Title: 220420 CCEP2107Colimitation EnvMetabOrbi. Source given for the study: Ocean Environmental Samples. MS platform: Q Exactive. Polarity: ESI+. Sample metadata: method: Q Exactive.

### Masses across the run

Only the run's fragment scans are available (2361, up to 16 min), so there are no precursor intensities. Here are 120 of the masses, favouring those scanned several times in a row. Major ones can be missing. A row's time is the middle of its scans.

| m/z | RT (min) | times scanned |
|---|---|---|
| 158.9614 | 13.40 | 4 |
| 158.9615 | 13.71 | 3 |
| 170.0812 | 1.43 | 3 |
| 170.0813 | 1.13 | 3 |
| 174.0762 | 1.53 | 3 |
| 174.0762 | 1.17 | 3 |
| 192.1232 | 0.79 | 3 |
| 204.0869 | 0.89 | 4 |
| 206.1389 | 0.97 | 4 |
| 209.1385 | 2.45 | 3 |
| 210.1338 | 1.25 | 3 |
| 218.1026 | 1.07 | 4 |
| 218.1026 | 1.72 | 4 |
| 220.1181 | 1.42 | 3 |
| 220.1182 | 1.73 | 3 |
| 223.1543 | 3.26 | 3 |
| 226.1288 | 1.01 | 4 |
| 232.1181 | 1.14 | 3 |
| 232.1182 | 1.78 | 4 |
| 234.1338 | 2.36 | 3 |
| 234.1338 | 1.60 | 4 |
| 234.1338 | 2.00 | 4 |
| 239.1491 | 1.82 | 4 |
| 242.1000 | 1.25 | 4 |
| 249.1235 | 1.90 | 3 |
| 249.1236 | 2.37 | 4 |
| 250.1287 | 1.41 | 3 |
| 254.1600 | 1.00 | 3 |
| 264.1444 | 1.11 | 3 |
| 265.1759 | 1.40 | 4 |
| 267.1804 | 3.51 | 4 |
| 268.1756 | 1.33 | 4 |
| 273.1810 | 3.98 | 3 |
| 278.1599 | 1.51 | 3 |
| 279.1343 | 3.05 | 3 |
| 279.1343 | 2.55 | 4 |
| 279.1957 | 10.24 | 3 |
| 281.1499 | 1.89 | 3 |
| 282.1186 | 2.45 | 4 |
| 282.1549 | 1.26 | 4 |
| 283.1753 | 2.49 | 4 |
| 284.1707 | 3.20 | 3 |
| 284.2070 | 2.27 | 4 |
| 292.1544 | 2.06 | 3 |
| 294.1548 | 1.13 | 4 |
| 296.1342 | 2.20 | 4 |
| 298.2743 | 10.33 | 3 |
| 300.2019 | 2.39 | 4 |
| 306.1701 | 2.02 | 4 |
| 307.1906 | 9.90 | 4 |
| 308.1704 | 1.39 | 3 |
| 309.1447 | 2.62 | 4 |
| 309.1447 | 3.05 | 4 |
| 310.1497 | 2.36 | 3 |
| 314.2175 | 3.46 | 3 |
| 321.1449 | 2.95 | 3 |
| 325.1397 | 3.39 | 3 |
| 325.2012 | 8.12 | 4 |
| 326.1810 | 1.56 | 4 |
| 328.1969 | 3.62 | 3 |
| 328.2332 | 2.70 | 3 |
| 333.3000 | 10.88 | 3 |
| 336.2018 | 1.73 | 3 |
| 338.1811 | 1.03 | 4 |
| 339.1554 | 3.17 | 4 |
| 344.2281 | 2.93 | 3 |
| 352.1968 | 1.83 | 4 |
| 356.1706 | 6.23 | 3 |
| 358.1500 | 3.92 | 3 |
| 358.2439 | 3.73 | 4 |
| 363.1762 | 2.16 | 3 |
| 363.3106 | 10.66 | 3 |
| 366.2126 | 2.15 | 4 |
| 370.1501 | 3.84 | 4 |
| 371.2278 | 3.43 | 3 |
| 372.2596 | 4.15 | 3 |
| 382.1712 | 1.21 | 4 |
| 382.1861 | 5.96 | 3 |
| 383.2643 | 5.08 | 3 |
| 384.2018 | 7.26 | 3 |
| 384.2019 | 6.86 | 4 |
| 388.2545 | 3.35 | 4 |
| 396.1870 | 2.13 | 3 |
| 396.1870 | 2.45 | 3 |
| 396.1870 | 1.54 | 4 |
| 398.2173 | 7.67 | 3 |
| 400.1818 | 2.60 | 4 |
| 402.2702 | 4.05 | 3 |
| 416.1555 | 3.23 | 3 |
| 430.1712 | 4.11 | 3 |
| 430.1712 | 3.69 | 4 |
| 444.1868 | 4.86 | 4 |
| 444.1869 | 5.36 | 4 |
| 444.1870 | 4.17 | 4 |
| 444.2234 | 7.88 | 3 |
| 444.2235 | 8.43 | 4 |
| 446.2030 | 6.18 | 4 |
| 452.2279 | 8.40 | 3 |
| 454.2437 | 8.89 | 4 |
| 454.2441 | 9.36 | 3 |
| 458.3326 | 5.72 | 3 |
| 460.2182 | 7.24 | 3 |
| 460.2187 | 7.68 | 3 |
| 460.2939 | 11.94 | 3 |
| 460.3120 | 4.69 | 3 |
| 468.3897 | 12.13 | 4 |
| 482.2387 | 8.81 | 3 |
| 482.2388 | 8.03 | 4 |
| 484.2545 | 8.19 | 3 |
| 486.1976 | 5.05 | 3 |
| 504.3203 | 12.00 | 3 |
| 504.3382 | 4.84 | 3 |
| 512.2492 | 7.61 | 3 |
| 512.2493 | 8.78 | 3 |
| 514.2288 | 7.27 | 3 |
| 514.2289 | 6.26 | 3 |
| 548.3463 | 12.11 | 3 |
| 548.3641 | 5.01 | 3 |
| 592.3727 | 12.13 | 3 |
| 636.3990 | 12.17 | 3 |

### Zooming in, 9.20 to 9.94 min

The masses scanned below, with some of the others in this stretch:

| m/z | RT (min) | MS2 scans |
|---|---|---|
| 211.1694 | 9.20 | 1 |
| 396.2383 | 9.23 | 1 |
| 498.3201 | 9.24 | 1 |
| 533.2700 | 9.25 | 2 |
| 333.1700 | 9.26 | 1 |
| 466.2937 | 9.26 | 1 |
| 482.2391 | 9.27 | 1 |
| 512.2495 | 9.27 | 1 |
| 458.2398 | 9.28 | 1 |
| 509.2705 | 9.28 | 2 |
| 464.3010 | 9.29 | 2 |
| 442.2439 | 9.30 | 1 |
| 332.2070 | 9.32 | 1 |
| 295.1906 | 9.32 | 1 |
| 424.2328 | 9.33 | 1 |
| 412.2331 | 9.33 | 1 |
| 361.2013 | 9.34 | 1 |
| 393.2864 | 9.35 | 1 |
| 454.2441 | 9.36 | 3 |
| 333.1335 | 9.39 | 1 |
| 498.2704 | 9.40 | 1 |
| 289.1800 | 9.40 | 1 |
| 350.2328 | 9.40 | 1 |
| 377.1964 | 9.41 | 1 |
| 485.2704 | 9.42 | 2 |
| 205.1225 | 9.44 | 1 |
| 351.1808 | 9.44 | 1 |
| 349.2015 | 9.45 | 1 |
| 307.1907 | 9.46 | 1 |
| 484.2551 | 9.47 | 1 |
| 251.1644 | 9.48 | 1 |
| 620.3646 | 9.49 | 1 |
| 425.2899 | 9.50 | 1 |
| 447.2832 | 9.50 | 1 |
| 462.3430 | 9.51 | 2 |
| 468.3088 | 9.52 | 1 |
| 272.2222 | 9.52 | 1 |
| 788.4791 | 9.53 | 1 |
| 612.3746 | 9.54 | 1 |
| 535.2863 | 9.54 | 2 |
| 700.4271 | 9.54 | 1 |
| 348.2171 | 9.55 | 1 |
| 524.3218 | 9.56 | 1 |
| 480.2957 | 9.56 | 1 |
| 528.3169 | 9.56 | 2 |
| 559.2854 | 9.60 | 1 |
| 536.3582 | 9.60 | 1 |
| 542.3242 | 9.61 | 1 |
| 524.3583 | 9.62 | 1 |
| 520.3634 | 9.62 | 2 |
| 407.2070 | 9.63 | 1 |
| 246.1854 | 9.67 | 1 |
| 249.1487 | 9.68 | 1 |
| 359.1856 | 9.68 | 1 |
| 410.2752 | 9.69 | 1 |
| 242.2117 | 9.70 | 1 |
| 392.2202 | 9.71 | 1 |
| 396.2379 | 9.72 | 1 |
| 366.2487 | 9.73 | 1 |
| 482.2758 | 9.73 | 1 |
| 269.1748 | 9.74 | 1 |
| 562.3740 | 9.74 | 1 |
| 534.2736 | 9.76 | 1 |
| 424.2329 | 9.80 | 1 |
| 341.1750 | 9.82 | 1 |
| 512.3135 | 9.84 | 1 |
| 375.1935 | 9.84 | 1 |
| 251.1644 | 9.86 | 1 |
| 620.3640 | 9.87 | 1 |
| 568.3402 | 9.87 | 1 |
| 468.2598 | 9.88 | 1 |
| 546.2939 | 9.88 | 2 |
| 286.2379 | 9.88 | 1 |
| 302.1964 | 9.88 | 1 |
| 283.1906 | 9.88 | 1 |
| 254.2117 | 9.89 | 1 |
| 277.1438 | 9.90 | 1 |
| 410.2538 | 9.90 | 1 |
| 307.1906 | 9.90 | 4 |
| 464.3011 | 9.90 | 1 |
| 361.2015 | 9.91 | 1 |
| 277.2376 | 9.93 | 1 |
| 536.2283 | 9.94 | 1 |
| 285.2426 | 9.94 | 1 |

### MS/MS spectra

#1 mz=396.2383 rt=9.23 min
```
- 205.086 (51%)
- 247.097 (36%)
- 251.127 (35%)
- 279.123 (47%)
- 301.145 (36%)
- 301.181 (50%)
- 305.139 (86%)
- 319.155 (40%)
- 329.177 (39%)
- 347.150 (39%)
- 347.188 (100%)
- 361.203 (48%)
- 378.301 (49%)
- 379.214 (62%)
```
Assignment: The ion is C21H34NO6+. A better scan would help confirm this.

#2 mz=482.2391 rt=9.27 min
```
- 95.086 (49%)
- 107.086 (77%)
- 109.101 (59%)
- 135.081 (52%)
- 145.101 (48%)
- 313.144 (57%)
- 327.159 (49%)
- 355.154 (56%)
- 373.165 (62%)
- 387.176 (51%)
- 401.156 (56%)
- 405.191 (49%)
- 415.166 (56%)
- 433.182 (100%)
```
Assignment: The ion is C24H36NO9+. A better scan would help confirm this. Confidence 0.98.
Peak assignments:
  m/z 95.086 C7H11+
  m/z 107.086 C8H11+
  m/z 109.101 C8H13+
  m/z 135.081 C9H11O+
  m/z 145.101 C11H13+
  m/z 355.154 C21H23O5+
  m/z 373.165 C21H25O6+
  m/z 405.191 C22H29O7+ (loss of C2H7NO2)

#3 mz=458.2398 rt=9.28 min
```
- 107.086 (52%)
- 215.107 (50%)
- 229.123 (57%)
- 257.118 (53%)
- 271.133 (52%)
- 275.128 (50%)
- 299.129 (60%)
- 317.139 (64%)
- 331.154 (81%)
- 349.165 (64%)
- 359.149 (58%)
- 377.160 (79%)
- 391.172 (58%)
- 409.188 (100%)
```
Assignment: Likely formula C22H32O9 ([M+NH4]+, ion C22H36NO9+). Confidence 0.94.
Peak assignments:
  m/z 107.086 C8H11+
  m/z 215.107 C14H15O2+
  m/z 229.123 C15H17O2+
  m/z 331.154 C19H23O5+
  m/z 349.165 C19H25O6+
  m/z 359.149 C20H23O6+
  m/z 377.160 C20H25O7+

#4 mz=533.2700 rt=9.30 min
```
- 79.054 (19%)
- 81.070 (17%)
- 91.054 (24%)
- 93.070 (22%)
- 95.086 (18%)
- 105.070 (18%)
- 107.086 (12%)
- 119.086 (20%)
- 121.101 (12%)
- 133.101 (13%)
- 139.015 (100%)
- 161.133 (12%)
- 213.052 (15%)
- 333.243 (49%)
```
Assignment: Small ions: 161.133 C12H17+, 133.101 C10H13+, 121.101 C9H13+, 119.086 C9H11+, 107.086 C8H11+, 105.070 C8H9+, 95.086 C7H11+, 93.070 C7H9+, 91.054 C7H7+, 81.070 C6H9+, 79.054 C6H7+. Commonly read as 91.054 (benzyl or tropylium), though other structures fit. Tentative formulas, best first: C26H46O7PS+, score 0.10. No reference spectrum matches.

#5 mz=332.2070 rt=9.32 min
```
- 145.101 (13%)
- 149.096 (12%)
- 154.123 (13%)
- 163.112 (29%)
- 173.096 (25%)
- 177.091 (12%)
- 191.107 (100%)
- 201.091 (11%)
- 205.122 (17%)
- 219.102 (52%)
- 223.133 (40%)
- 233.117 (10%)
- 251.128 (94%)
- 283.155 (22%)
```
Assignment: Likely formula C16H26O6 ([M+NH4]+, ion C16H30NO6+). Confidence 0.98.
Peak assignments:
  m/z 145.101 C11H13+
  m/z 149.096 C10H13O+
  m/z 154.123 C9H16NO+ (loss of C7H14O5)
  m/z 163.112 C11H15O+
  m/z 173.096 C12H13O+
  m/z 177.091 C11H13O2+
  m/z 201.091 C13H13O2+
  m/z 205.122 C13H17O2+
  m/z 219.102 C13H15O3+
  m/z 223.133 C13H19O3+
  m/z 233.117 C14H17O3+
  m/z 251.128 C14H19O4+
  m/z 283.155 C15H23O5+

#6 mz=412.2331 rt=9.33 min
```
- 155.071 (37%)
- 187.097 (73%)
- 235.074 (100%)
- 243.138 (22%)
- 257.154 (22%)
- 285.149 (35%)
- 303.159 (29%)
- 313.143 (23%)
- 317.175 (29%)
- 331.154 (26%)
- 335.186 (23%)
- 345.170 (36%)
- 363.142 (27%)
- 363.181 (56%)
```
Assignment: Likely formula C21H30O7 ([M+NH4]+, ion C21H34NO7+). Confidence 0.99.
Peak assignments:
  m/z 155.071 C8H11O3+
  m/z 187.097 C9H15O4+
  m/z 285.149 C18H21O3+
  m/z 303.159 C18H23O4+
  m/z 313.143 C19H21O4+
  m/z 317.175 C19H25O4+
  m/z 331.154 C19H23O5+
  m/z 335.186 C19H27O5+ (loss of C2H7NO2)
  m/z 345.170 C20H25O5+
  m/z 363.181 C20H27O6+

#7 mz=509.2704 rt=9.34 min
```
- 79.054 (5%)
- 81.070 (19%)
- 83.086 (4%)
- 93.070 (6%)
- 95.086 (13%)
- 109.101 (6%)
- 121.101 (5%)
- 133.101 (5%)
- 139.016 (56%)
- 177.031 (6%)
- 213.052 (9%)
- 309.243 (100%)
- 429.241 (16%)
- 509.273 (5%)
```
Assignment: Small ions: 109.101 C8H13+, 95.086 C7H11+, 93.070 C7H9+, 81.070 C6H9+, 79.054 C6H7+. Formula: undetermined. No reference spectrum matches.

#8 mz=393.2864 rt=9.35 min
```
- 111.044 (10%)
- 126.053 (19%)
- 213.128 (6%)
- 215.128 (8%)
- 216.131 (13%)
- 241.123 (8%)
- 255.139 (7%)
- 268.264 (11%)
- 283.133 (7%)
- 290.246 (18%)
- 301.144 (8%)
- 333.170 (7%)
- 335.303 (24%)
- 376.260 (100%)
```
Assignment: Ion formula probably C21H37N4O3+. This ion alone may not settle the call. Confidence 0.55.
Peak assignments:
  m/z 111.044 C6H7O2+
  m/z 213.128 C15H17O+
  m/z 268.264 C17H34NO+ (loss of C4H3N3O2)
  m/z 376.260 C21H34N3O3+ (loss of NH3)

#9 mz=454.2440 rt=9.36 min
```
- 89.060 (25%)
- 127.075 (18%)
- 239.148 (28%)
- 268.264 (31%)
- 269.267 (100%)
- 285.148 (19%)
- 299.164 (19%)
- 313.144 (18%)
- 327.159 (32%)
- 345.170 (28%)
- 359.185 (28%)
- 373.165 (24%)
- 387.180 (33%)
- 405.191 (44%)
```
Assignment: Likely formula C23H32O8 ([M+NH4]+, ion C23H36NO8+). Confidence 0.96.
Peak assignments:
  m/z 89.060 C4H9O2+
  m/z 127.075 C7H11O2+
  m/z 327.159 C20H23O4+
  m/z 345.170 C20H25O5+
  m/z 359.185 C21H27O5+
  m/z 373.165 C21H25O6+
  m/z 387.180 C22H27O6+
  m/z 405.191 C22H29O7+

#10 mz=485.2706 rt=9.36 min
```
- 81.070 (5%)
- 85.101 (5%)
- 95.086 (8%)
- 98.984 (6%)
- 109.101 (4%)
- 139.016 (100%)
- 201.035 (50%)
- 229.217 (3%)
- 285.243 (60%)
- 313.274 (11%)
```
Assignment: Small ions: 95.086 C7H11+, 81.070 C6H9+. Formula: undetermined. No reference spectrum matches.

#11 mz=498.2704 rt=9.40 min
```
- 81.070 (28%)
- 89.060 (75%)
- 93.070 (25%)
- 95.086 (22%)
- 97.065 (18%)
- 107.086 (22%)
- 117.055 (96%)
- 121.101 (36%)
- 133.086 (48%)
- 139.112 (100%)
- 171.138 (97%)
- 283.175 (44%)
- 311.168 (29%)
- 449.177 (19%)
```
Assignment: Likely formula C25H36O9 ([M+NH4]+, ion C25H40NO9+). A better scan would help confirm this. Confidence 0.89.
Peak assignments:
  m/z 81.070 C6H9+
  m/z 89.060 C4H9O2+
  m/z 93.070 C7H9+
  m/z 95.086 C7H11+
  m/z 97.065 C6H9O+
  m/z 107.086 C8H11+
  m/z 117.055 C5H9O3+
  m/z 121.101 C9H13+
  m/z 133.086 C6H13O3+
  m/z 139.112 C9H15O+
  m/z 171.138 C10H19O2+
  m/z 283.175 C12H27O7+

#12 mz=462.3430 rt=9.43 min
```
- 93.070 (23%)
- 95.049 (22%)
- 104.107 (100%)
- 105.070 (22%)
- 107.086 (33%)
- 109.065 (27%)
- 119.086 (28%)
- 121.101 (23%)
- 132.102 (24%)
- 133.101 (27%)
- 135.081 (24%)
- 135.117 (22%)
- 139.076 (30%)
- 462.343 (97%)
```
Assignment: Ion formula probably C24H48NO7+. Confidence 0.64.
Peak assignments:
  m/z 93.070 C7H9+
  m/z 95.049 C6H7O+
  m/z 104.107 C5H14NO+
  m/z 105.070 C8H9+
  m/z 107.086 C8H11+
  m/z 109.065 C7H9O+
  m/z 119.086 C9H11+
  m/z 121.101 C9H13+
  m/z 132.102 C6H14NO2+
  m/z 133.101 C10H13+
  m/z 135.081 C9H11O+
  m/z 135.117 C10H15+
  m/z 139.076 C8H11O2+
  m/z 462.343 C24H48NO7+ (precursor)

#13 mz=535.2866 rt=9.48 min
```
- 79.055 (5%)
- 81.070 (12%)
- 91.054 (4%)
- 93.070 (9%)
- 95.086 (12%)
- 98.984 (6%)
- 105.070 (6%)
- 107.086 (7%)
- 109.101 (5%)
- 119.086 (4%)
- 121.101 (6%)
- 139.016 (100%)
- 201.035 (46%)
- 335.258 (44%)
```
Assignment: Ion formula probably C27H44NaO9+. This ion alone may not settle the call. Confidence 0.72.
Peak assignments:
  m/z 79.055 C6H7+
  m/z 81.070 C6H9+
  m/z 93.070 C7H9+
  m/z 95.086 C7H11+
  m/z 105.070 C8H9+
  m/z 107.086 C8H11+
  m/z 109.101 C8H13+
  m/z 119.086 C9H11+
  m/z 121.101 C9H13+
  m/z 335.258 C21H35O3+

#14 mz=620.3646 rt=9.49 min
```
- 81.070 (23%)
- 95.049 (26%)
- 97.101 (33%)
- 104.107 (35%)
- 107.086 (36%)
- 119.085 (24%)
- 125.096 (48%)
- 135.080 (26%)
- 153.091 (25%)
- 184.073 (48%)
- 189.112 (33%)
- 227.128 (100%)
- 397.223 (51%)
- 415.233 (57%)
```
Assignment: Tentative formulas, best first: C30H54NO12+, score 0.75. Assuming C30H54NO12+: fragment formulas: 415.233 C21H35O8+, 397.223 C21H33O7+, 227.128 C12H19O4+, 189.112 C9H17O4+, 153.091 C9H13O2+, 135.080 C9H11O+, 125.096 C8H13O+, 119.085 C9H11+, 107.086 C8H11+, 97.101 C7H13+, 95.049 C6H7O+, 81.070 C6H9+. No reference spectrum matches.

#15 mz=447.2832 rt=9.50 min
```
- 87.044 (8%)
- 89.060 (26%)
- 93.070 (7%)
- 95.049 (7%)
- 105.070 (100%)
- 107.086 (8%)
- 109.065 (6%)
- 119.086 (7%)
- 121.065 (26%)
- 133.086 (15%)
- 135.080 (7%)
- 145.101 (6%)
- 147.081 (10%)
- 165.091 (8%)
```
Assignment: Small ions: 165.091 C10H13O2+, 145.101 C11H13+, 135.080 C9H11O+, 133.086 C6H13O3+, 121.065 C8H9O+, 119.086 C9H11+, 109.065 C7H9O+, 107.086 C8H11+, 105.070 C8H9+, 95.049 C6H7O+, 93.070 C7H9+, 89.060 C4H9O2+, 87.044 C4H7O2+. Commonly read as 133.086 (polyethylene glycol unit), 89.060 (polyethylene glycol unit), though other structures fit. Formula: undetermined. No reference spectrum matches.

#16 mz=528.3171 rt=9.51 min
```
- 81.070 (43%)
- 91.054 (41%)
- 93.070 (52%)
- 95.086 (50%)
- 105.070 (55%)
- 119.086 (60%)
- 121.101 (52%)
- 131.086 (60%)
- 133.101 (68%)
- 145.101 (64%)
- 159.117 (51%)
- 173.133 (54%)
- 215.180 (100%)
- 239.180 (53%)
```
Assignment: Ion formula probably C27H46NO9+. Confidence 0.60.
Peak assignments:
  m/z 81.070 C6H9+
  m/z 91.054 C7H7+
  m/z 93.070 C7H9+
  m/z 95.086 C7H11+
  m/z 105.070 C8H9+
  m/z 119.086 C9H11+
  m/z 121.101 C9H13+
  m/z 131.086 C10H11+
  m/z 133.101 C10H13+
  m/z 145.101 C11H13+
  m/z 159.117 C12H15+
  m/z 173.133 C13H17+
  m/z 215.180 C16H23+
  m/z 239.180 C18H23+

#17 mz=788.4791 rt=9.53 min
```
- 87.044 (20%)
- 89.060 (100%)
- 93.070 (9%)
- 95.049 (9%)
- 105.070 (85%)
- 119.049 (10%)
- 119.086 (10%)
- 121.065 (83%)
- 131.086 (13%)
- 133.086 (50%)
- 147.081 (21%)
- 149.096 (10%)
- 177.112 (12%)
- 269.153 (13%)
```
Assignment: Likely formula C40H66O14 ([M+NH4]+, ion C40H70NO14+). Confidence 0.79.
Peak assignments:
  m/z 87.044 C4H7O2+
  m/z 89.060 C4H9O2+
  m/z 93.070 C7H9+
  m/z 95.049 C6H7O+
  m/z 105.070 C8H9+
  m/z 119.049 C8H7O+
  m/z 119.086 C9H11+
  m/z 121.065 C8H9O+
  m/z 131.086 C10H11+
  m/z 133.086 C6H13O3+
  m/z 147.081 C10H11O+
  m/z 149.096 C10H13O+
  m/z 177.112 C8H17O4+
  m/z 269.153 C18H21O2+

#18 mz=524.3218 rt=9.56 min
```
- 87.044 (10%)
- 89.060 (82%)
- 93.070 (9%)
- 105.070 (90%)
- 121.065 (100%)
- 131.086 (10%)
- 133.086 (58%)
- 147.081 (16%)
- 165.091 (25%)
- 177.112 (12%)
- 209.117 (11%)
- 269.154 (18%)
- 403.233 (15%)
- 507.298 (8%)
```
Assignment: Ion formula probably C28H46NO8+. Confidence 0.57.
Peak assignments:
  m/z 87.044 C4H7O2+
  m/z 93.070 C7H9+
  m/z 105.070 C8H9+
  m/z 121.065 C8H9O+
  m/z 131.086 C10H11+
  m/z 147.081 C10H11O+
  m/z 165.091 C10H13O2+
  m/z 209.117 C12H17O3+
  m/z 269.154 C18H21O2+
  m/z 403.233 C20H35O8+ (loss of C8H11N)

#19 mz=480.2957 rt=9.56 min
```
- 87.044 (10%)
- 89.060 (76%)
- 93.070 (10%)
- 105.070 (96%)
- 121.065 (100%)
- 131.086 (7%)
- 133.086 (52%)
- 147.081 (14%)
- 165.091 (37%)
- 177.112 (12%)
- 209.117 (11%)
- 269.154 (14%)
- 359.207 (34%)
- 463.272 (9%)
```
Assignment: Likely formula C26H38O7 ([M+NH4]+, ion C26H42NO7+). Confidence 0.85.
Peak assignments:
  m/z 87.044 C4H7O2+
  m/z 93.070 C7H9+
  m/z 105.070 C8H9+
  m/z 121.065 C8H9O+
  m/z 131.086 C10H11+
  m/z 147.081 C10H11O+
  m/z 165.091 C10H13O2+
  m/z 209.117 C12H17O3+
  m/z 359.207 C18H31O7+ (loss of C8H11N)

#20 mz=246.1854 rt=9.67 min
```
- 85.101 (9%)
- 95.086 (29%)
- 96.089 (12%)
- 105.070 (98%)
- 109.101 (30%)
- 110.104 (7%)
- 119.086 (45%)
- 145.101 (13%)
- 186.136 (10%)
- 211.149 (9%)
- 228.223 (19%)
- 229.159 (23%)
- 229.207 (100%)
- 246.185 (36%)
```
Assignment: The ion is C16H24NO+. Confidence 0.99.
Peak assignments:
  m/z 85.101 C6H13+ (loss of C10H11NO)
  m/z 95.086 C7H11+ (loss of C9H13NO)
  m/z 105.070 C8H9+ (loss of C8H15NO)
  m/z 109.101 C8H13+ (loss of C8H11NO)
  m/z 119.086 C9H11+ (loss of C7H13NO)
  m/z 145.101 C11H13+ (loss of C5H11NO)
  m/z 211.149 C16H19+ (loss of H2O + NH3)
  m/z 229.159 C16H21O+ (loss of NH3)
  m/z 246.185 C16H24NO+ (precursor)

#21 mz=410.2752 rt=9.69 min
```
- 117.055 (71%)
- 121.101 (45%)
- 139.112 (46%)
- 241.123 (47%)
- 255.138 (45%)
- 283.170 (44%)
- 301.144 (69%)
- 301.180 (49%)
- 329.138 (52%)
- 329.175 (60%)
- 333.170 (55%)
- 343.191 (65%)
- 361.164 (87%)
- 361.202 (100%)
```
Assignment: The ion is C19H40NO8+. A better scan would help confirm this. Much of the strong signal is not assigned to this ion.

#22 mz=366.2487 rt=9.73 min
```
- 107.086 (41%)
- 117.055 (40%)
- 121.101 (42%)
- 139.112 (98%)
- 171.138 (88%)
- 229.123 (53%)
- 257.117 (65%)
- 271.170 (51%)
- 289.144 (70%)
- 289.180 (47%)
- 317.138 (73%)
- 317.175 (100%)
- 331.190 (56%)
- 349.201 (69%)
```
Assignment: The ion is C17H36NO7+. A better scan would help confirm this. Much of the strong signal is not assigned to this ion.

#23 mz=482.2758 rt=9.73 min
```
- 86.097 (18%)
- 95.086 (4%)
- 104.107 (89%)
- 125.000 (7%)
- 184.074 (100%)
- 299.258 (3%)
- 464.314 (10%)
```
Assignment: Small ions: 104.107 C5H14NO+, 86.097 C5H12N+. Commonly read as 104.107 (choline), though other structures fit. Tentative formulas, best first: C25H40NO8+, score 0.37. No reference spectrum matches.

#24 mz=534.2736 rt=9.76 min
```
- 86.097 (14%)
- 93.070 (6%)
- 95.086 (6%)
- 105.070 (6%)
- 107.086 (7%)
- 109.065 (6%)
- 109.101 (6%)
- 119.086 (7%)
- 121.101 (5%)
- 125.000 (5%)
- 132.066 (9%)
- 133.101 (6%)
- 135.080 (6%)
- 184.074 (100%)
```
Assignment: Tentative formulas, best first: C25H44NO9S+, score 0.57. Assuming C25H44NO9S+: peaks explained: 135.080 C9H11O+, 133.101 C10H13+, 121.101 C9H13+, 119.086 C9H11+, 109.101 C8H13+, 109.065 C7H9O+, 107.086 C8H11+, 105.070 C8H9+, 95.086 C7H11+, 93.070 C7H9+. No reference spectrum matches.

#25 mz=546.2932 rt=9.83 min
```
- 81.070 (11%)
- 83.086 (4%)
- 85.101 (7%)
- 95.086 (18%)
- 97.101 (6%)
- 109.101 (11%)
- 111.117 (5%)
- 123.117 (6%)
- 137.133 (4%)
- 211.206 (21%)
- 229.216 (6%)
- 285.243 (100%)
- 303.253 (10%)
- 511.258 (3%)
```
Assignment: A weak lead: SQMG 14:0, C23H44O11S, [M+NH4]+. Confidence 0.66.
Peak assignments:
  m/z 81.070 C6H9+
  m/z 85.101 C6H13+
  m/z 95.086 C7H11+
  m/z 97.101 C7H13+
  m/z 109.101 C8H13+
  m/z 111.117 C8H15+
  m/z 123.117 C9H15+
  m/z 211.206 C14H27O+
  m/z 229.216 C14H29O2+
  m/z 285.243 C17H33O3+
  m/z 303.253 C17H35O4+

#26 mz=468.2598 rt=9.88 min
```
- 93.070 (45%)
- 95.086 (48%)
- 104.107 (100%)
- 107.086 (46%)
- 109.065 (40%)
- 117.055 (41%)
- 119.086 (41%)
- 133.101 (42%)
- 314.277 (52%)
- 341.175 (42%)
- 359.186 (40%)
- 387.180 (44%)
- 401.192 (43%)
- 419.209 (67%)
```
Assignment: Ion formula probably C24H38NO8+. Confidence 0.54.
Peak assignments:
  m/z 93.070 C7H9+
  m/z 95.086 C7H11+
  m/z 107.086 C8H11+
  m/z 109.065 C7H9O+
  m/z 117.055 C5H9O3+
  m/z 119.086 C9H11+
  m/z 133.101 C10H13+
  m/z 341.175 C21H25O4+
  m/z 359.186 C21H27O5+
  m/z 387.180 C22H27O6+

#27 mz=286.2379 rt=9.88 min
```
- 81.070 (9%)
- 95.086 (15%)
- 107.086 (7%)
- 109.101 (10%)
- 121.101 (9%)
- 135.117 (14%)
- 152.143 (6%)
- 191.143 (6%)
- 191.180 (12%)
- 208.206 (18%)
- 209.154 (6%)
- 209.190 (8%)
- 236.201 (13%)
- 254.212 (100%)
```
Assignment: Likely formula C16H31NO3 ([M+H]+, ion C16H32NO3+). Confidence 0.99.
Peak assignments:
  m/z 81.070 C6H9+
  m/z 95.086 C7H11+ (loss of C9H21NO3)
  m/z 107.086 C8H11+
  m/z 109.101 C8H13+ (loss of C8H19NO3)
  m/z 121.101 C9H13+
  m/z 135.117 C10H15+
  m/z 152.143 C10H18N+ (loss of C6H14O3)
  m/z 191.143 C13H19O+
  m/z 191.180 C14H23+
  m/z 208.206 C14H26N+ (loss of C2H6O3)
  m/z 209.154 C13H21O2+
  m/z 209.190 C14H25O+ (loss of C2H7NO2)
  m/z 236.201 C15H26NO+
  m/z 254.212 C15H28NO2+ (loss of CH4O)

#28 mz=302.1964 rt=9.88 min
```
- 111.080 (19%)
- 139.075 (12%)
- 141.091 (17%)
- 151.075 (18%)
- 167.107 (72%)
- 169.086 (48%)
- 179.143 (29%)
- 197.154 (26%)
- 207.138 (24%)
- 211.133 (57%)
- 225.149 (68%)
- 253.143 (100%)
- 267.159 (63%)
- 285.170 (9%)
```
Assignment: The ion is C15H28NO5+. Confidence 1.00.
Peak assignments:
  m/z 111.080 C7H11O+ (loss of C8H17NO4)
  m/z 139.075 C8H11O2+ (loss of C7H17NO3)
  m/z 141.091 C8H13O2+ (loss of C7H15NO3)
  m/z 151.075 C9H11O2+
  m/z 167.107 C10H15O2+ (loss of C5H13NO3)
  m/z 169.086 C9H13O3+ (loss of C6H15NO2)
  m/z 179.143 C12H19O+ (loss of C3H9NO4)
  m/z 197.154 C12H21O2+ (loss of C3H7NO3)
  m/z 207.138 C13H19O2+
  m/z 211.133 C12H19O3+ (loss of C3H9NO2)
  m/z 225.149 C13H21O3+ (loss of C2H7NO2)
  m/z 253.143 C14H21O4+
  m/z 267.159 C15H23O4+ (loss of H2O + NH3)
  m/z 285.170 C15H25O5+ (loss of NH3)

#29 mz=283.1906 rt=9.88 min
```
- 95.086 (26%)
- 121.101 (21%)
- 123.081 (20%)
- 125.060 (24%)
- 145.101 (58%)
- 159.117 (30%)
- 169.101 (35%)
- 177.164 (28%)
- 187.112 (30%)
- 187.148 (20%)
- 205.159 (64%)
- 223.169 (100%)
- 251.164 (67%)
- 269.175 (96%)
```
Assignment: Likely formula C16H26O4 ([M+H]+, ion C16H27O4+). Confidence 0.95.
Peak assignments:
  m/z 95.086 C7H11+ (loss of C9H16O4)
  m/z 121.101 C9H13+ (loss of C7H14O4)
  m/z 123.081 C8H11O+ (loss of C8H16O3)
  m/z 125.060 C7H9O2+ (loss of C9H18O2)
  m/z 145.101 C11H13+
  m/z 169.101 C13H13+
  m/z 177.164 C13H21+ (loss of C3H6O4)
  m/z 187.112 C13H15O+
  m/z 187.148 C14H19+
  m/z 205.159 C14H21O+ (loss of C2H6O3)
  m/z 223.169 C14H23O2+ (loss of C2H4O2)
  m/z 251.164 C15H23O3+ (loss of CH4O)
  m/z 269.175 C15H25O4+ (loss of CH2)

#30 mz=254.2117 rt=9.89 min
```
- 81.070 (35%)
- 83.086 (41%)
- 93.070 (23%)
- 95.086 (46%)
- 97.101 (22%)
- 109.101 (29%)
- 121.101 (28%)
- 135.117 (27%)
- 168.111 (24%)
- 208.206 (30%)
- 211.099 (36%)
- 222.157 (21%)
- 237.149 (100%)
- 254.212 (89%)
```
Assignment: The ion is C15H28NO2+. Confidence 1.00.
Peak assignments:
  m/z 81.070 C6H9+ (loss of C9H19NO2)
  m/z 83.086 C6H11+ (loss of C9H17NO2)
  m/z 93.070 C7H9+ (loss of C8H19NO2)
  m/z 95.086 C7H11+ (loss of C8H17NO2)
  m/z 97.101 C7H13+ (loss of C8H15NO2)
  m/z 109.101 C8H13+ (loss of C7H15NO2)
  m/z 121.101 C9H13+ (loss of C6H15NO2)
  m/z 135.117 C10H15+ (loss of C5H13NO2)
  m/z 208.206 C14H26N+ (loss of CH2O2)
  m/z 254.212 C15H28NO2+ (precursor)

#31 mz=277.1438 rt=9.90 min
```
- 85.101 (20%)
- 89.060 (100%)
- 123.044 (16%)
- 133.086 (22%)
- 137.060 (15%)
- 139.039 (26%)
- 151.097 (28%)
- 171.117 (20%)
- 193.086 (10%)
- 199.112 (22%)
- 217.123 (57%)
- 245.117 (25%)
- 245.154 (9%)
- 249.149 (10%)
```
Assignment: The ion is C16H21O4+. Confidence 0.99.
Peak assignments:
  m/z 85.101 C6H13+ (loss of C10H8O4)
  m/z 123.044 C7H7O2+ (loss of C9H14O2)
  m/z 137.060 C8H9O2+ (loss of C8H12O2)
  m/z 139.039 C7H7O3+ (loss of C9H14O)
  m/z 151.097 C6H15O4+ (loss of C10H6)
  m/z 171.117 C13H15+ (loss of C3H6O4)
  m/z 193.086 C11H13O3+ (loss of C5H8O)
  m/z 199.112 C14H15O+ (loss of C2H6O3)
  m/z 217.123 C14H17O2+ (loss of C2H4O2)
  m/z 245.117 C15H17O3+ (loss of CH4O)
  m/z 249.149 C15H21O3+ (loss of CO)

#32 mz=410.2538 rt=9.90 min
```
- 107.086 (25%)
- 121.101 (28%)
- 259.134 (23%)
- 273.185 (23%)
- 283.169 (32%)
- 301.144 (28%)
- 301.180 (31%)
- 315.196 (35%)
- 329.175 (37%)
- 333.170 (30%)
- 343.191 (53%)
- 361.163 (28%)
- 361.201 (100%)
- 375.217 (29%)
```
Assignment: Likely formula C22H32O6 ([M+NH4]+, ion C22H36NO6+). Confidence 0.97.
Peak assignments:
  m/z 107.086 C8H11+
  m/z 121.101 C9H13+
  m/z 273.185 C18H25O2+ (loss of C4H11NO4)
  m/z 283.169 C19H23O2+
  m/z 301.180 C19H25O3+
  m/z 315.196 C20H27O3+
  m/z 329.175 C20H25O4+
  m/z 333.170 C19H25O5+
  m/z 343.191 C21H27O4+
  m/z 361.201 C21H29O5+
  m/z 375.217 C22H31O5+ (loss of H2O + NH3)

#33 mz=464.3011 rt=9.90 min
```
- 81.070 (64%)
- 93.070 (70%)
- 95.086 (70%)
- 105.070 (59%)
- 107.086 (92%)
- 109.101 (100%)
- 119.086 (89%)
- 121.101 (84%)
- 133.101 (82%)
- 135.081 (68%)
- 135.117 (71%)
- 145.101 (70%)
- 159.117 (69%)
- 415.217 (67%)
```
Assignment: The ion is C26H42NO6+. Confidence 1.00.
Peak assignments:
  m/z 81.070 C6H9+
  m/z 93.070 C7H9+
  m/z 95.086 C7H11+
  m/z 105.070 C8H9+
  m/z 107.086 C8H11+
  m/z 109.101 C8H13+
  m/z 119.086 C9H11+
  m/z 121.101 C9H13+
  m/z 133.101 C10H13+
  m/z 135.081 C9H11O+
  m/z 135.117 C10H15+
  m/z 145.101 C11H13+
  m/z 159.117 C12H15+

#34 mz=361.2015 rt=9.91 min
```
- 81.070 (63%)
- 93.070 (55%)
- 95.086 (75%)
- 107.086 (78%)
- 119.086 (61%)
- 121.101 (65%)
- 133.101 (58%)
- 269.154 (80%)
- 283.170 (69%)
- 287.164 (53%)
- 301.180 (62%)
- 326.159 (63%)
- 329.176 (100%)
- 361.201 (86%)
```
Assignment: The ion is C21H29O5+. Confidence 1.00.
Peak assignments:
  m/z 81.070 C6H9+
  m/z 93.070 C7H9+
  m/z 95.086 C7H11+
  m/z 107.086 C8H11+
  m/z 119.086 C9H11+
  m/z 121.101 C9H13+
  m/z 133.101 C10H13+
  m/z 269.154 C18H21O2+ (loss of C3H8O3)
  m/z 283.170 C19H23O2+ (loss of C2H6O3)
  m/z 287.164 C18H23O3+ (loss of C3H6O2)
  m/z 301.180 C19H25O3+ (loss of C2H4O2)
  m/z 329.176 C20H25O4+ (loss of CH4O)
  m/z 361.201 C21H29O5+ (precursor)

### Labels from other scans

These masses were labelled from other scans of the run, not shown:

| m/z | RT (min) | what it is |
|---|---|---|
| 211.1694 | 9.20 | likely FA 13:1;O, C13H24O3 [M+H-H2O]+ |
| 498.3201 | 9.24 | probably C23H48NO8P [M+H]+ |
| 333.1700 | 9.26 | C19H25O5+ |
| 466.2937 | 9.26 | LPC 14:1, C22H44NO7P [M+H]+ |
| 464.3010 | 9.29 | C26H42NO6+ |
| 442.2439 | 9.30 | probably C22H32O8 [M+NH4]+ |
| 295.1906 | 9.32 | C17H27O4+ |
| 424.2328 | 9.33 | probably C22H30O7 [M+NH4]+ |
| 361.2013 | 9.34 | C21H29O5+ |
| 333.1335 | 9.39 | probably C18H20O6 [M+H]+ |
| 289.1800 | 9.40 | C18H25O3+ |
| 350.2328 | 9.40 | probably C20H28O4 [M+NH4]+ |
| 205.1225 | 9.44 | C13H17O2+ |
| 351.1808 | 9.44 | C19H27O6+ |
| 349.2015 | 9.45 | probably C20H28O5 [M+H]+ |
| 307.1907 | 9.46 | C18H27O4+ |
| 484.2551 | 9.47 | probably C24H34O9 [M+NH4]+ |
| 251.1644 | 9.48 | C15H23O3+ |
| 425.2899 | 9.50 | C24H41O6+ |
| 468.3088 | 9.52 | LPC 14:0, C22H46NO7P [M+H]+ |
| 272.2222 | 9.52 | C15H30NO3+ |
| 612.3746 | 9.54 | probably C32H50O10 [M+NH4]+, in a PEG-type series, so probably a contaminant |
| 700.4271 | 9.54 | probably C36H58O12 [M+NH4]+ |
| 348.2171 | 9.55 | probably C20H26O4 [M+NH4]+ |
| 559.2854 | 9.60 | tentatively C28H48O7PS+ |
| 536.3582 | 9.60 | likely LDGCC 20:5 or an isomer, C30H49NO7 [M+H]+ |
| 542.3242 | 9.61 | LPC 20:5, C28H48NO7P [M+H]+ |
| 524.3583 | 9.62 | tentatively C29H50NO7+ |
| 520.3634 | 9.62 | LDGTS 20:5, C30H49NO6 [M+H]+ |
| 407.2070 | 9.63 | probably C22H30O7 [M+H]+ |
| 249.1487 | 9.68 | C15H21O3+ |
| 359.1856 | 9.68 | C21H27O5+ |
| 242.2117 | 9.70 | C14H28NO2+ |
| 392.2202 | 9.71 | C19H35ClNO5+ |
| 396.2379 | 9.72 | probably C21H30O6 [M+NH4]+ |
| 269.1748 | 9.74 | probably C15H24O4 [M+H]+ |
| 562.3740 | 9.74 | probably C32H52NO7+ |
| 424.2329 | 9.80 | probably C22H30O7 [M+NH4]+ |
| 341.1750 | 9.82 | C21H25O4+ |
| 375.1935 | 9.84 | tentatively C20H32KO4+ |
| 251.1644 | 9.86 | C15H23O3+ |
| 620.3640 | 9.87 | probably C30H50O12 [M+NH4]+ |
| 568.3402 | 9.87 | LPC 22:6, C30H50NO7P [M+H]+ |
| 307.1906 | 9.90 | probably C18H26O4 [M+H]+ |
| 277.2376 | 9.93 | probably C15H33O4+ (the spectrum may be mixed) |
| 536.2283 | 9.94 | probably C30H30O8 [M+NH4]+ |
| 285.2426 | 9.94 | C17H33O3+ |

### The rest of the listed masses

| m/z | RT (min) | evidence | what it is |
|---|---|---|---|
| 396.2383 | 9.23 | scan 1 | probably C21H34NO6+ |
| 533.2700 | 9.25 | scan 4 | no label |
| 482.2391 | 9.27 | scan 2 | probably C24H36NO9+ |
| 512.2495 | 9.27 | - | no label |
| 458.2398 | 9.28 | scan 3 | probably C22H32O9 [M+NH4]+ |
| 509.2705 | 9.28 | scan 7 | no label |
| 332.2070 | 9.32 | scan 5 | probably C16H26O6 [M+NH4]+ |
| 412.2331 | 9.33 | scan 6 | probably C21H30O7 [M+NH4]+ |
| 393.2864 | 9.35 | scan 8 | tentatively C21H37N4O3+ |
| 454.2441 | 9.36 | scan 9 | probably C23H32O8 [M+NH4]+ |
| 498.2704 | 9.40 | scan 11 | probably C25H36O9 [M+NH4]+ |
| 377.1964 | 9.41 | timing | probably [M+H-H2O]+ of the molecule that gives 412.2331 (C21H30O7) |
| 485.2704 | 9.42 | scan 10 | no label |
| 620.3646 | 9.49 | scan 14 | no label |
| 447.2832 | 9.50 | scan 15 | no label |
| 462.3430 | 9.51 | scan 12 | tentatively C24H48NO7+ |
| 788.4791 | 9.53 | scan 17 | probably C40H66O14 [M+NH4]+ |
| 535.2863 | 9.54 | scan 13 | tentatively C27H44NaO9+ |
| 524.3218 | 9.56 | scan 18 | tentatively C28H46NO8+, in a PEG-type series, so probably a contaminant |
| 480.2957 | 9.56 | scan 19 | probably C26H38O7 [M+NH4]+, in a PEG-type series, so probably a contaminant |
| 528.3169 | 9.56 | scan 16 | tentatively C27H46NO9+ |
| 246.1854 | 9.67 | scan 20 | C16H24NO+ |
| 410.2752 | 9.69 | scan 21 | probably C19H40NO8+ (the spectrum may be mixed) |
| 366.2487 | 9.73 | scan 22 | probably C17H36NO7+ (the spectrum may be mixed) |
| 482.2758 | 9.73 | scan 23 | no label |
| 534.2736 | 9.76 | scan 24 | no label |
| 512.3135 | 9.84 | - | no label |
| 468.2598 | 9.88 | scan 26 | tentatively C24H38NO8+ |
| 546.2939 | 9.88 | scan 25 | tentatively SQMG 14:0, C23H44O11S [M+NH4]+ |
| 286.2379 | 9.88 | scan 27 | probably C16H31NO3 [M+H]+ |
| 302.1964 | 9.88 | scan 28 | C15H28NO5+ |
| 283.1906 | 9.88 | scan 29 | probably C16H26O4 [M+H]+ |
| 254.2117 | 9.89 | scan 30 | C15H28NO2+ |
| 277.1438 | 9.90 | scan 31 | C16H21O4+ |
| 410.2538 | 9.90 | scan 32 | probably C22H32O6 [M+NH4]+ |
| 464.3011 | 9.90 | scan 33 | C26H42NO6+ |
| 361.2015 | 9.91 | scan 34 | C21H29O5+ |

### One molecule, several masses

- At 9.33 min, 2 masses probably come from one molecule, C21H30O7: 412.2331 [M+NH4]+ and 377.1964 [M+H-H2O]+.